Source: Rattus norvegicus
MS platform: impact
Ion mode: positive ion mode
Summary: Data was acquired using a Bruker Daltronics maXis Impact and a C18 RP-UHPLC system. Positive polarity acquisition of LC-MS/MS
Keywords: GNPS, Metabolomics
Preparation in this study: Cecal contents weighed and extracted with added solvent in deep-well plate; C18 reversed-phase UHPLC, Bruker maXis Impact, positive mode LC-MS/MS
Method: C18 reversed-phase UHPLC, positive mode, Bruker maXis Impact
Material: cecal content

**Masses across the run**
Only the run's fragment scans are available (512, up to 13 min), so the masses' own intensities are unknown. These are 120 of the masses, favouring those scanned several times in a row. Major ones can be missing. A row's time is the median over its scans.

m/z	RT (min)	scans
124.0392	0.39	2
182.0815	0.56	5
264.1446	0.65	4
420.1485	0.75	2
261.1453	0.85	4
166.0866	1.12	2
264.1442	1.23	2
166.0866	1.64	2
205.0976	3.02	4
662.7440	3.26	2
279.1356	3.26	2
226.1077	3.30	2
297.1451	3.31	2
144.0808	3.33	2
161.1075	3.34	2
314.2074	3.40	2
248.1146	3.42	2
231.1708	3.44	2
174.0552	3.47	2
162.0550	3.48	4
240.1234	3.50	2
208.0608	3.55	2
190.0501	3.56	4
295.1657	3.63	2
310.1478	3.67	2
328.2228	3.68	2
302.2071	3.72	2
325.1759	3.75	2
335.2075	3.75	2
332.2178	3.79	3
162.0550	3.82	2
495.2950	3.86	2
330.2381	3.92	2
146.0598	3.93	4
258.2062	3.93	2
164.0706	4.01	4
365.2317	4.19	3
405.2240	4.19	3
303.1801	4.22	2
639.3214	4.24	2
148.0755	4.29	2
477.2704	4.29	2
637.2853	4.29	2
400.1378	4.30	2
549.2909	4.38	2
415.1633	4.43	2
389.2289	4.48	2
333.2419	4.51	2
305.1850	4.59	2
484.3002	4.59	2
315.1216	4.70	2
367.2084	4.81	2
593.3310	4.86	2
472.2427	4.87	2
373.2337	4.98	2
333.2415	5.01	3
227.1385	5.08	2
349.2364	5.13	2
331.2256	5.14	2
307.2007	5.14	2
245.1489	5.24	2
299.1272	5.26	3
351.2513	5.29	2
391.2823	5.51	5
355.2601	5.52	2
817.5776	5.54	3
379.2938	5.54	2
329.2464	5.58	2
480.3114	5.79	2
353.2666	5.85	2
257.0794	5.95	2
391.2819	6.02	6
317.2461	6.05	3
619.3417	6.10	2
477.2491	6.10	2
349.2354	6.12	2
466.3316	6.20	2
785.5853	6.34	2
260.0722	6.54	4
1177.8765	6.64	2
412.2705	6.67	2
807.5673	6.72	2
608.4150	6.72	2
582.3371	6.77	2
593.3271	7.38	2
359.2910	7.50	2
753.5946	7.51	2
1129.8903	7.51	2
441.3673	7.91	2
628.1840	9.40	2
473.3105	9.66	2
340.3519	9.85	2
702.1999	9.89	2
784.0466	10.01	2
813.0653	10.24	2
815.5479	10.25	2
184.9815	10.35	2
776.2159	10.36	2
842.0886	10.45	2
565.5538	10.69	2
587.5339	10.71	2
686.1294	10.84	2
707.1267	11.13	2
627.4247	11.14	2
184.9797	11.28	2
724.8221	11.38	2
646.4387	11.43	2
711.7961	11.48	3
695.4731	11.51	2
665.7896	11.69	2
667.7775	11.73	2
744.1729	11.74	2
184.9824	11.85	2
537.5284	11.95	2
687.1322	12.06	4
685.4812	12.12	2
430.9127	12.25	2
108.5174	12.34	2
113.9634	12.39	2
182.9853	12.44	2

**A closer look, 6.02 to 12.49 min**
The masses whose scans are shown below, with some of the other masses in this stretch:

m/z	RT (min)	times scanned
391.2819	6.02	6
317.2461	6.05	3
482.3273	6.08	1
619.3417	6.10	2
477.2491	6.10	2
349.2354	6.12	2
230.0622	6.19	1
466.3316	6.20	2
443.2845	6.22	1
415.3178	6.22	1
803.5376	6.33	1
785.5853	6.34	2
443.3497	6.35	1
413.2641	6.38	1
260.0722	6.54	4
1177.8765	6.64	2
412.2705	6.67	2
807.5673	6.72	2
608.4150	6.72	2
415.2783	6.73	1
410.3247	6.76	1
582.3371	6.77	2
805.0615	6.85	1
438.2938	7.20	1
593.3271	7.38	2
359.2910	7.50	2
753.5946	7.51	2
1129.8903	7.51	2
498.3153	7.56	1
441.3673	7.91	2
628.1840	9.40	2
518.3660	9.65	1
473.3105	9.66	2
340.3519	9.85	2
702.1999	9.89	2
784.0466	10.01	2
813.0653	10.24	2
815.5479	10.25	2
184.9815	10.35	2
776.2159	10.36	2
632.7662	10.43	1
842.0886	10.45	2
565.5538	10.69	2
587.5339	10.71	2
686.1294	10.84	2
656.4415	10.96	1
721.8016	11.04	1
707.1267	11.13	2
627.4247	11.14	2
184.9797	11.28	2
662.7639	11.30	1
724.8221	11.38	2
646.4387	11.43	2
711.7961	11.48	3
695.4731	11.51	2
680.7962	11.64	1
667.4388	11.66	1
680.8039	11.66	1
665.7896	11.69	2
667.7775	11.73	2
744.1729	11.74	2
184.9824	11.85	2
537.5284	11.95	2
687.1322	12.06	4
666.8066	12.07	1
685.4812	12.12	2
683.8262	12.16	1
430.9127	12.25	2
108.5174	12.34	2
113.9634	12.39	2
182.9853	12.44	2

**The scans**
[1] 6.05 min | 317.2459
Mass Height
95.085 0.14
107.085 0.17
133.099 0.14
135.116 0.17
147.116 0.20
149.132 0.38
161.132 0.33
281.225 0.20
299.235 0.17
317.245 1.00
Likely formula C21H32O2 ([M+H]+, ion C21H33O2+). (p = 0.71).
Peak formulas, by exact mass: 95.085 = C7H11+; 107.085 = C8H11+; 133.099 = C10H13+; 135.116 = C10H15+; 147.116 = C11H15+; 149.132 = C11H17+; 161.132 = C12H17+; 281.225 = C21H29+; 299.235 = C21H31O+; 317.245 = precursor

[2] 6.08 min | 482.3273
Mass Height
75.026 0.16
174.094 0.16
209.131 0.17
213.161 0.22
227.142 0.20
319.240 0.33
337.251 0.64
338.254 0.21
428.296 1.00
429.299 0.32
[M+H]+ of C27H47NO4S; best candidate, uncertain: CSCCNC(=O)CCC(C)C1CCC2C3C(O)CC4CC(O)CCC4(C)C3CC(O)C12C. (p = 0.52). Class: Steroids and steroid derivatives.
Peak formulas, by exact mass: 75.026 = C3H7S+; 174.094 = C8H16NOS+; 209.131 = C16H17+; 213.161 = C16H21+; 227.142 = C16H19O+; 319.240 = C24H31+; 337.251 = C24H33O+; 428.296 = C27H42NOS+
Candidates for C27H47NO4S [M+H]+, with the chance of each: 0.52 CSCCNC(=O)CCC(C)C1CCC2C3C(O)CC4CC(O)CCC4(C)C3CC(O)C12C; 0.09 CSCCNC(=O)CCC(C)C1CCC2C3C(O)C(O)C4CC(O)CCC4(C)C3CCC12C; 0.39 something else

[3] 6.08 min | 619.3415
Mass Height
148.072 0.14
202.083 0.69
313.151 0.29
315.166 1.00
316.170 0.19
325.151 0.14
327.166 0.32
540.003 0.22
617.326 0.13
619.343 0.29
[M+Na]+ of C33H48N4O6; best candidate, uncertain: Stercobilinogen, CCC1C(=O)NC(Cc2[nH]c(Cc3[nH]c(CC4NC(=O)C(C)C4CC)c(C)c3CCC(=O)O)c(CCC(=O)O)c2C)C1C. This scan alone may not settle the call. (p = 0.65).
Candidates for C33H48N4O6 [M+Na]+, with the chance of each: 0.65 Stercobilinogen, CCC1C(=O)NC(Cc2[nH]c(Cc3[nH]c(CC4NC(=O)C(C)C4CC)c(C)c3CCC(=O)O)c(CCC(=O)O)c2C)C1C; 0.35 something else

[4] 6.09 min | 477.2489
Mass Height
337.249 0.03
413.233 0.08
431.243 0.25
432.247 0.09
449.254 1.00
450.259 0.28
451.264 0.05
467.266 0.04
Precursor loses CO to 449.254, CH2O2 to 431.243. Candidate ion formulas, none certain: C26H37O8+ 0.26.

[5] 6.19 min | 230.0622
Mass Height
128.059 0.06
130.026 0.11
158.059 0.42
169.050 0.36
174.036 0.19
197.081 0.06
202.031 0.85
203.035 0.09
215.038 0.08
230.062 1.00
Precursor loses C2H4 to 202.031. Candidate ion formulas, none certain: C13H12NOS+ 0.80. Top candidate: [M+H]+ of C13H11NOS. If C13H12NOS+: fragments: 202.031 C11H8NOS+, 174.036 C10H8NS+, 158.059 C10H8NO+.

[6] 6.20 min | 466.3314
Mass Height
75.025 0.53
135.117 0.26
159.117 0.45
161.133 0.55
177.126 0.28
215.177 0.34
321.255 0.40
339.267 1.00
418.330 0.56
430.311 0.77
Tentatively CSCCNC(=O)CCC(C)C1CCC2C3C(O)CC4CC(O)CCC4(C)C3CCC12C or a related isomer (C27H47NO3S, [M+H]+). (p = 0.51).
Peak formulas, by exact mass: 75.025 = C3H7S+; 135.117 = C10H15+; 159.117 = C12H15+; 161.133 = C12H17+; 177.126 = C12H17O+; 215.177 = C16H23+; 321.255 = C24H33+; 418.330 = C26H44NO3+; 430.311 = C27H44NOS+
Candidates for C27H47NO3S [M+H]+, with the chance of each: 0.22 CSCCNC(=O)CCC(C)C1CCC2C3C(O)CC4CC(O)CCC4(C)C3CCC12C; 0.08 CSCCNC(=O)CCC(C)C1CCC2C3CC(O)C4CC(O)CCC4(C)C3CCC12C (in silico); 0.04 CSCCNC(=O)CCC(C)C1CCC2C3CCC4CC(O)CCC4(C)C3CC(O)C12C; 0.66 something else

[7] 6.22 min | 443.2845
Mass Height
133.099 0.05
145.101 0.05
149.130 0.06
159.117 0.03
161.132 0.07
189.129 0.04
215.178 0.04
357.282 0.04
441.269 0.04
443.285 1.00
[M+H]+ of C24H42O5S; best candidate, uncertain: 3alpha,7alpha-dihydroxy-5beta-cholane-24-sulfonic acid, CC(CCCS(=O)(=O)O)C1CCC2C3C(O)CC4CC(O)CCC4(C)C3CCC12C. (p = 0.57).
Peak formulas, by exact mass: 145.101 = C11H13+; 159.117 = C12H15+; 161.132 = C12H17+; 215.178 = C16H23+; 357.282 = C21H41O2S+; 443.285 = precursor

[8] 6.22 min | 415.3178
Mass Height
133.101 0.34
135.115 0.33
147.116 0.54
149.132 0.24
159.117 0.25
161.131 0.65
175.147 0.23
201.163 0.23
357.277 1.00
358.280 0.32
Tentatively CC(CCC(=O)OCCCO)C1CCC2C3CCC4CC(O)CCC4(C)C3CC(O)C12C or a related isomer (C27H46O5, [M+H-2H2O]+). (p = 0.61). Class: Steroids and steroid derivatives.
Peak formulas, by exact mass: 133.101 = C10H13+; 135.115 = C10H15+; 147.116 = C11H15+; 149.132 = C11H17+; 159.117 = C12H15+; 161.131 = C12H17+; 175.147 = C13H19+; 201.163 = C15H21+; 357.277 = C24H37O2+
Candidates, with the chance of each: 0.26 CC(CCC(=O)OCCCO)C1CCC2C3CCC4CC(O)CCC4(C)C3CC(O)C12C as [M+H-2H2O]+; 0.14 CC(CCC(=O)OCCCO)C1CCC2C3C(O)CC4CC(O)CCC4(C)C3CCC12C as [M+H-2H2O]+; 0.07 C=CCOC(=O)CCC(C)C1CCC2C3CCC4CC(O)CCC4(C)C3CC(O)C12C as [M+H-H2O]+; 0.03 COCCOC(=O)CCC(C)C1CCC2C3CCC4CC(O)CCC4(C)C3CC(O)C12C as [M+H-2H2O]+; 0.50 something else

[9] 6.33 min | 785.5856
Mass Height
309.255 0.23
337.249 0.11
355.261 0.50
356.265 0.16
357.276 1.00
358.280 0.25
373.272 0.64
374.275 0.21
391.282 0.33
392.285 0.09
Ion formula probably C48H81O8+. (p = 0.58).
Peak formulas, by exact mass: 309.255 = C23H33+; 337.249 = C24H33O+; 355.261 = C24H35O2+; 357.276 = C24H37O2+; 373.272 = C24H37O3+; 391.282 = C24H39O4+

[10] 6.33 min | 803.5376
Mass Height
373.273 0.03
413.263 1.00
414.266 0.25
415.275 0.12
The ion is C48H76NaO8+. (p = 1.00)

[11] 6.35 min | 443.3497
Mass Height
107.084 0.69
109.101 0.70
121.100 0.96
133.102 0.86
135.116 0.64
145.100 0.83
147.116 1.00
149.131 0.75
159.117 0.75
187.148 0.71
Likely formula C29H46O3 ([M+H]+, ion C29H47O3+). (p = 0.73). Class: Prenol lipids.
Peak formulas, by exact mass: 107.084 = C8H11+; 109.101 = C8H13+; 121.100 = C9H13+; 133.102 = C10H13+; 135.116 = C10H15+; 145.100 = C11H13+; 147.116 = C11H15+; 149.131 = C11H17+; 159.117 = C12H15+; 187.148 = C14H19+

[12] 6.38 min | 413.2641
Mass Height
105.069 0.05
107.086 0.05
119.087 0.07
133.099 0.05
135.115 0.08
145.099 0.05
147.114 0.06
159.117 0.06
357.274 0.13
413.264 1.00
Likely formula C24H38O4 ([M+Na]+, ion C24H38NaO4+). (p = 0.99). Class: Steroids and steroid derivatives.
Peak formulas, by exact mass: 105.069 = C8H9+; 107.086 = C8H11+; 119.087 = C9H11+; 159.117 = C12H15+; 413.264 = precursor

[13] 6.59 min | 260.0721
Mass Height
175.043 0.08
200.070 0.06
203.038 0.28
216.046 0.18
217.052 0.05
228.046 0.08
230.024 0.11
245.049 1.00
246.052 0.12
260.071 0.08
Likely formula C14H13NO2S ([M+H]+, ion C14H14NO2S+). (p = 0.88).
Peak formulas, by exact mass: 200.070 = C12H10NO2+; 216.046 = C12H10NOS+; 228.046 = C13H10NOS+; 230.024 = C12H8NO2S+; 260.071 = precursor

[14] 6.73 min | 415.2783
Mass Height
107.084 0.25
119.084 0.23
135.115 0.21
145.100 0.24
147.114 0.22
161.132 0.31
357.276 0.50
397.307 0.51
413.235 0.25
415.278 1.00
The ion is C24H40NaO4+. (p = 1.00). Class: Steroids and steroid derivatives.
Peak formulas, by exact mass: 161.132 = C12H17+; 415.278 = precursor

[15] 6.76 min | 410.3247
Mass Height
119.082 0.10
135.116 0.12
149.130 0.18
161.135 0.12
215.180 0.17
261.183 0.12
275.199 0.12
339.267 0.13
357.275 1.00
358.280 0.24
Likely formula C24H40O4 ([M+NH4]+, ion C24H44NO4+). (p = 0.93). Class: Steroids and steroid derivatives.
Peak formulas, by exact mass: 135.116 = C10H15+; 149.130 = C11H17+; 215.180 = C16H23+; 339.267 = C24H35O+; 357.275 = C24H37O2+
Candidates for C24H40O4 [M+NH4]+, with the chance of each: 0.20 Deoxycholic acid, CC(CCC(=O)O)C1CCC2C3CCC4CC(O)CCC4(C)C3CC(O)C12C; 0.15 Hyodeoxycholic acid, CC(CCC(=O)O)C1CCC2C3CC(O)C4CC(O)CCC4(C)C3CCC12C; 0.11 ChenoDeoxyCholic acid, CC(CCC(=O)O)C1CCC2C3C(O)CC4CC(O)CCC4(C)C3CCC12C; 0.07 CC(CCC(=O)O)C1CCC2C3CCC4CC(O)CCC4(C)C3C(O)CC12C; 0.04 1beta,3alpha-Dihydroxy-5beta-cholan-24-oic Acid, CC(CCC(=O)O)C1CCC2C3CCC4CC(O)CC(O)C4(C)C3CCC12C; 0.43 something else

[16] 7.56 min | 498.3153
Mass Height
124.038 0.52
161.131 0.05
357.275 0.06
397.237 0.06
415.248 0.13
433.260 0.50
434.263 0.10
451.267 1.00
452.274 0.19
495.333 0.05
Likely formula C30H43NO5 ([M+H]+, ion C30H44NO5+). (p = 0.94). Class: Steroids and steroid derivatives.
Peak formulas, by exact mass: 124.038 = C6H6NO2+; 161.131 = C12H17+; 357.275 = C24H37O2+; 397.237 = C25H33O4+; 415.248 = C25H35O5+; 452.274 = C28H38NO4+
Candidates for C30H43NO5 [M+H]+, with the chance of each: 0.10 CC(CCC(=O)O)C1CCC2C3C(O)CC4CC(OC(=O)c5ccncc5)CCC4(C)C3CCC12C (in silico); 0.07 CC(CCC(=O)O)C1CCC2C3C(O)CC4CC(OC(=O)c5cccnc5)CCC4(C)C3CCC12C (in silico); 0.04 CC(CCC(=O)O)C1CCC2C3CCC4CC(OC(=O)c5ccncc5)CCC4(C)C3CC(O)C12C (in silico); 0.79 something else

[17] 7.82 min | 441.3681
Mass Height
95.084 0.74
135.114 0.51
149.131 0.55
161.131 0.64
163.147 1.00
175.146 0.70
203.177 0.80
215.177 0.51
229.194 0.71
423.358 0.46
The ion is C30H49O2+. (p = 1.00). Class: Prenol lipids.
Peak formulas, by exact mass: 95.084 = C7H11+; 149.131 = C11H17+; 161.131 = C12H17+; 163.147 = C12H19+; 175.146 = C13H19+; 203.177 = C15H23+; 215.177 = C16H23+; 229.194 = C17H25+; 423.358 = C30H47O+

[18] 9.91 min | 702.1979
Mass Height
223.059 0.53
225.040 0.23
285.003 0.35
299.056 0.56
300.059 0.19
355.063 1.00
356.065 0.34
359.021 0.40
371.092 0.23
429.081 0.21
Reads as siloxane background ion. (p = 0.95)

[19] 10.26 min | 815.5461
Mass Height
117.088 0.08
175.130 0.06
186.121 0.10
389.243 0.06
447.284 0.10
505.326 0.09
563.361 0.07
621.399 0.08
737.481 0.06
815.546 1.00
No confident match or formula.

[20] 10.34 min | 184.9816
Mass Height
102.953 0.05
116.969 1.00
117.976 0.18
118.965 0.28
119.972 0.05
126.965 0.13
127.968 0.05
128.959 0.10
Reads as inorganic or metal-containing ion. (p = 0.80)

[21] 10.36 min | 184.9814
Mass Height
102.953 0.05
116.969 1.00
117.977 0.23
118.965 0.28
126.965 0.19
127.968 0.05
Reads as inorganic or metal-containing ion. (p = 0.80)

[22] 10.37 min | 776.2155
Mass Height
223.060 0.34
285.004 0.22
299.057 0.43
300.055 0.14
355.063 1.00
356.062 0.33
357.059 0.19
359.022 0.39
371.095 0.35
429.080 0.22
Reads as siloxane background ion. (p = 0.95)

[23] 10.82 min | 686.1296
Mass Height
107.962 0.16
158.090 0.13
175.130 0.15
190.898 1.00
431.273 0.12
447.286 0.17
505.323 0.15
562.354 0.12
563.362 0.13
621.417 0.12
Unassigned.

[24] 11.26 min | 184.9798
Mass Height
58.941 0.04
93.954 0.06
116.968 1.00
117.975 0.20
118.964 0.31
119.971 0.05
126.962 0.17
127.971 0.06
Reads as inorganic or metal-containing ion. (p = 0.80)

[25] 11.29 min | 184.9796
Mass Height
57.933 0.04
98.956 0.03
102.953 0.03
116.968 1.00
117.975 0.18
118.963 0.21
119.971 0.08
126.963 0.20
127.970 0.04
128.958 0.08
Reads as inorganic or metal-containing ion. (p = 0.80)

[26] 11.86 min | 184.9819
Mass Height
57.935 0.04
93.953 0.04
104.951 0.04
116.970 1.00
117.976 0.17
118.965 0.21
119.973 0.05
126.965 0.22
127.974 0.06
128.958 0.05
Reads as inorganic or metal-containing ion. (p = 0.80)

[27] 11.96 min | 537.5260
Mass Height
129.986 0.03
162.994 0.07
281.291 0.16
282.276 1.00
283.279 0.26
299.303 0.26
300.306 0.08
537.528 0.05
Tentatively N-[2-(hexadecanoylamino)ethyl]hexadecanamide, CCCCCCCCCCCCCCCC(=O)NCCNC(=O)CCCCCCCCCCCCCCC or a related isomer (C34H68N2O2, [M+H]+). (p = 0.68). Class: Fatty Acyls.
Peak formulas, by exact mass: 281.291 = C18H37N2+; 282.276 = C18H36NO+; 299.303 = C18H39N2O+; 537.528 = precursor

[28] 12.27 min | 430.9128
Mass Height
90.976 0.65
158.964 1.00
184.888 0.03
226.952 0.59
Reads as salt cluster ion. (p = 0.80)

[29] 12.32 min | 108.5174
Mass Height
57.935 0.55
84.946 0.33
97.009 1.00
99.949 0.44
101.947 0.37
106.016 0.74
Reads as inorganic or metal-containing ion. This scan alone may not settle the call. (p = 0.78)

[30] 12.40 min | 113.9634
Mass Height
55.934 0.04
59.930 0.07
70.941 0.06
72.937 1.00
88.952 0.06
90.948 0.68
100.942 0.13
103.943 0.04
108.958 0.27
Reads as inorganic or metal-containing ion. (p = 0.80)

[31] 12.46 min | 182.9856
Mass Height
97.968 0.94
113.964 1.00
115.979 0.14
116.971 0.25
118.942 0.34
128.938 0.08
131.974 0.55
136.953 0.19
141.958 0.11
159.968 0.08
Reads as inorganic or metal-containing ion. (p = 0.80)

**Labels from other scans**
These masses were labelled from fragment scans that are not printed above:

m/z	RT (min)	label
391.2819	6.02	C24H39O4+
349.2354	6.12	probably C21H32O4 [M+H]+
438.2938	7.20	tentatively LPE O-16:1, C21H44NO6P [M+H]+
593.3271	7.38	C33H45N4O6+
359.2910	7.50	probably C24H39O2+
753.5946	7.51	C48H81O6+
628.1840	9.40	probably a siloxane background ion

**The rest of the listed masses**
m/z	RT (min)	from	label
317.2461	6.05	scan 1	probably C21H32O2 [M+H]+
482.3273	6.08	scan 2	tentatively CSCCNC(=O)CCC(C)C1CCC2C3C(O)CC4CC(O)CCC4(C)C3CC(O)C12C, C27H47NO4S [M+H]+
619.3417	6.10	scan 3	tentatively Stercobilinogen, C33H48N4O6 [M+Na]+
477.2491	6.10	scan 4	not assigned
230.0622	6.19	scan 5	not assigned
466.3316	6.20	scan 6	tentatively CSCCNC(=O)CCC(C)C1CCC2C3C(O)CC4CC(O)CCC4(C)C3CCC12C or an isomer, C27H47NO3S [M+H]+
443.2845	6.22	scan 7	tentatively 3alpha,7alpha-dihydroxy-5beta-cholane-24-sulfonic acid, C24H42O5S [M+H]+
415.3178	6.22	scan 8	tentatively CC(CCC(=O)OCCCO)C1CCC2C3CCC4CC(O)CCC4(C)C3CC(O)C12C or an isomer, C27H46O5 [M+H-2H2O]+
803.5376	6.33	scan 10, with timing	probably [2M+Na]+ of the molecule that gives 413.2641 (C24H38O4)
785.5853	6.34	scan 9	tentatively C48H81O8+
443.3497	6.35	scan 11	probably C29H46O3 [M+H]+
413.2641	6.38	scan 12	probably C24H38O4 [M+Na]+
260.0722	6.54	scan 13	probably C14H13NO2S [M+H]+
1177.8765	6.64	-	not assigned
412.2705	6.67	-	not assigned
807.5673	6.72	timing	probably [2M+Na]+ of the molecule that gives 410.3247 (C24H40O4)
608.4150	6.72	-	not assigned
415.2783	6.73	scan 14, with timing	probably [M+Na]+ of the molecule that gives 410.3247 (C24H40O4)
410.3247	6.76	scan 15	probably C24H40O4 [M+NH4]+
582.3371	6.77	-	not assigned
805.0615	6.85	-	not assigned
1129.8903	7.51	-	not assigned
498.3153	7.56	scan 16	probably C30H43NO5 [M+H]+
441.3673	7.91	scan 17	C30H49O2+
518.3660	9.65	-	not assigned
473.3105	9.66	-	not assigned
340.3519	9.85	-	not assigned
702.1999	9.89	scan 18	probably a siloxane background ion
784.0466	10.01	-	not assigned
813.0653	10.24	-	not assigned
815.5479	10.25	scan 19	not assigned
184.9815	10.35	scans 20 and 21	probably an inorganic or metal-containing ion
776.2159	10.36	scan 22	probably a siloxane background ion
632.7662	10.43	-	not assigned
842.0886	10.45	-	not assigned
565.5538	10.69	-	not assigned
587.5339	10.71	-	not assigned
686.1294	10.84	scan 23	not assigned
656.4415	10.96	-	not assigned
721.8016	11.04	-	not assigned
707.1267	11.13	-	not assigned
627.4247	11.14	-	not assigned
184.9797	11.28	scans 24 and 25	probably an inorganic or metal-containing ion
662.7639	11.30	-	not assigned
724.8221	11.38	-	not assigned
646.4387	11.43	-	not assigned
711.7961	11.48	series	probably an ethoxylated polymer, one of a series with steps of C2H4O
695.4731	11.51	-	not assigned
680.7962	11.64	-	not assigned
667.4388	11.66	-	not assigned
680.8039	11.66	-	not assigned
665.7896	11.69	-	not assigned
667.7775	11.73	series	probably an ethoxylated polymer, one of a series with steps of C2H4O
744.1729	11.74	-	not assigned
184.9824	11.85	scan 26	probably an inorganic or metal-containing ion
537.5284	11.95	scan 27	tentatively N-[2-(hexadecanoylamino)ethyl]hexadecanamide or an isomer, C34H68N2O2 [M+H]+, usually a lab contaminant
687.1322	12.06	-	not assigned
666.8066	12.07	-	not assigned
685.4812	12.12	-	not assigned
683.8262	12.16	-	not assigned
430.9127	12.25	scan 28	probably a salt cluster ion
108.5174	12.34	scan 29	probably an inorganic or metal-containing ion
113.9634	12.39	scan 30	probably an inorganic or metal-containing ion
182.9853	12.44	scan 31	probably an inorganic or metal-containing ion

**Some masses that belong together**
- At 6.38 min, 2 masses probably come from one molecule, C24H38O4: 413.2641 [M+Na]+ and 803.5376 [2M+Na]+.
- At 6.76 min, 3 masses probably come from one molecule, C24H40O4: 410.3247 [M+NH4]+, 415.2783 [M+Na]+ and 807.5673 [2M+Na]+.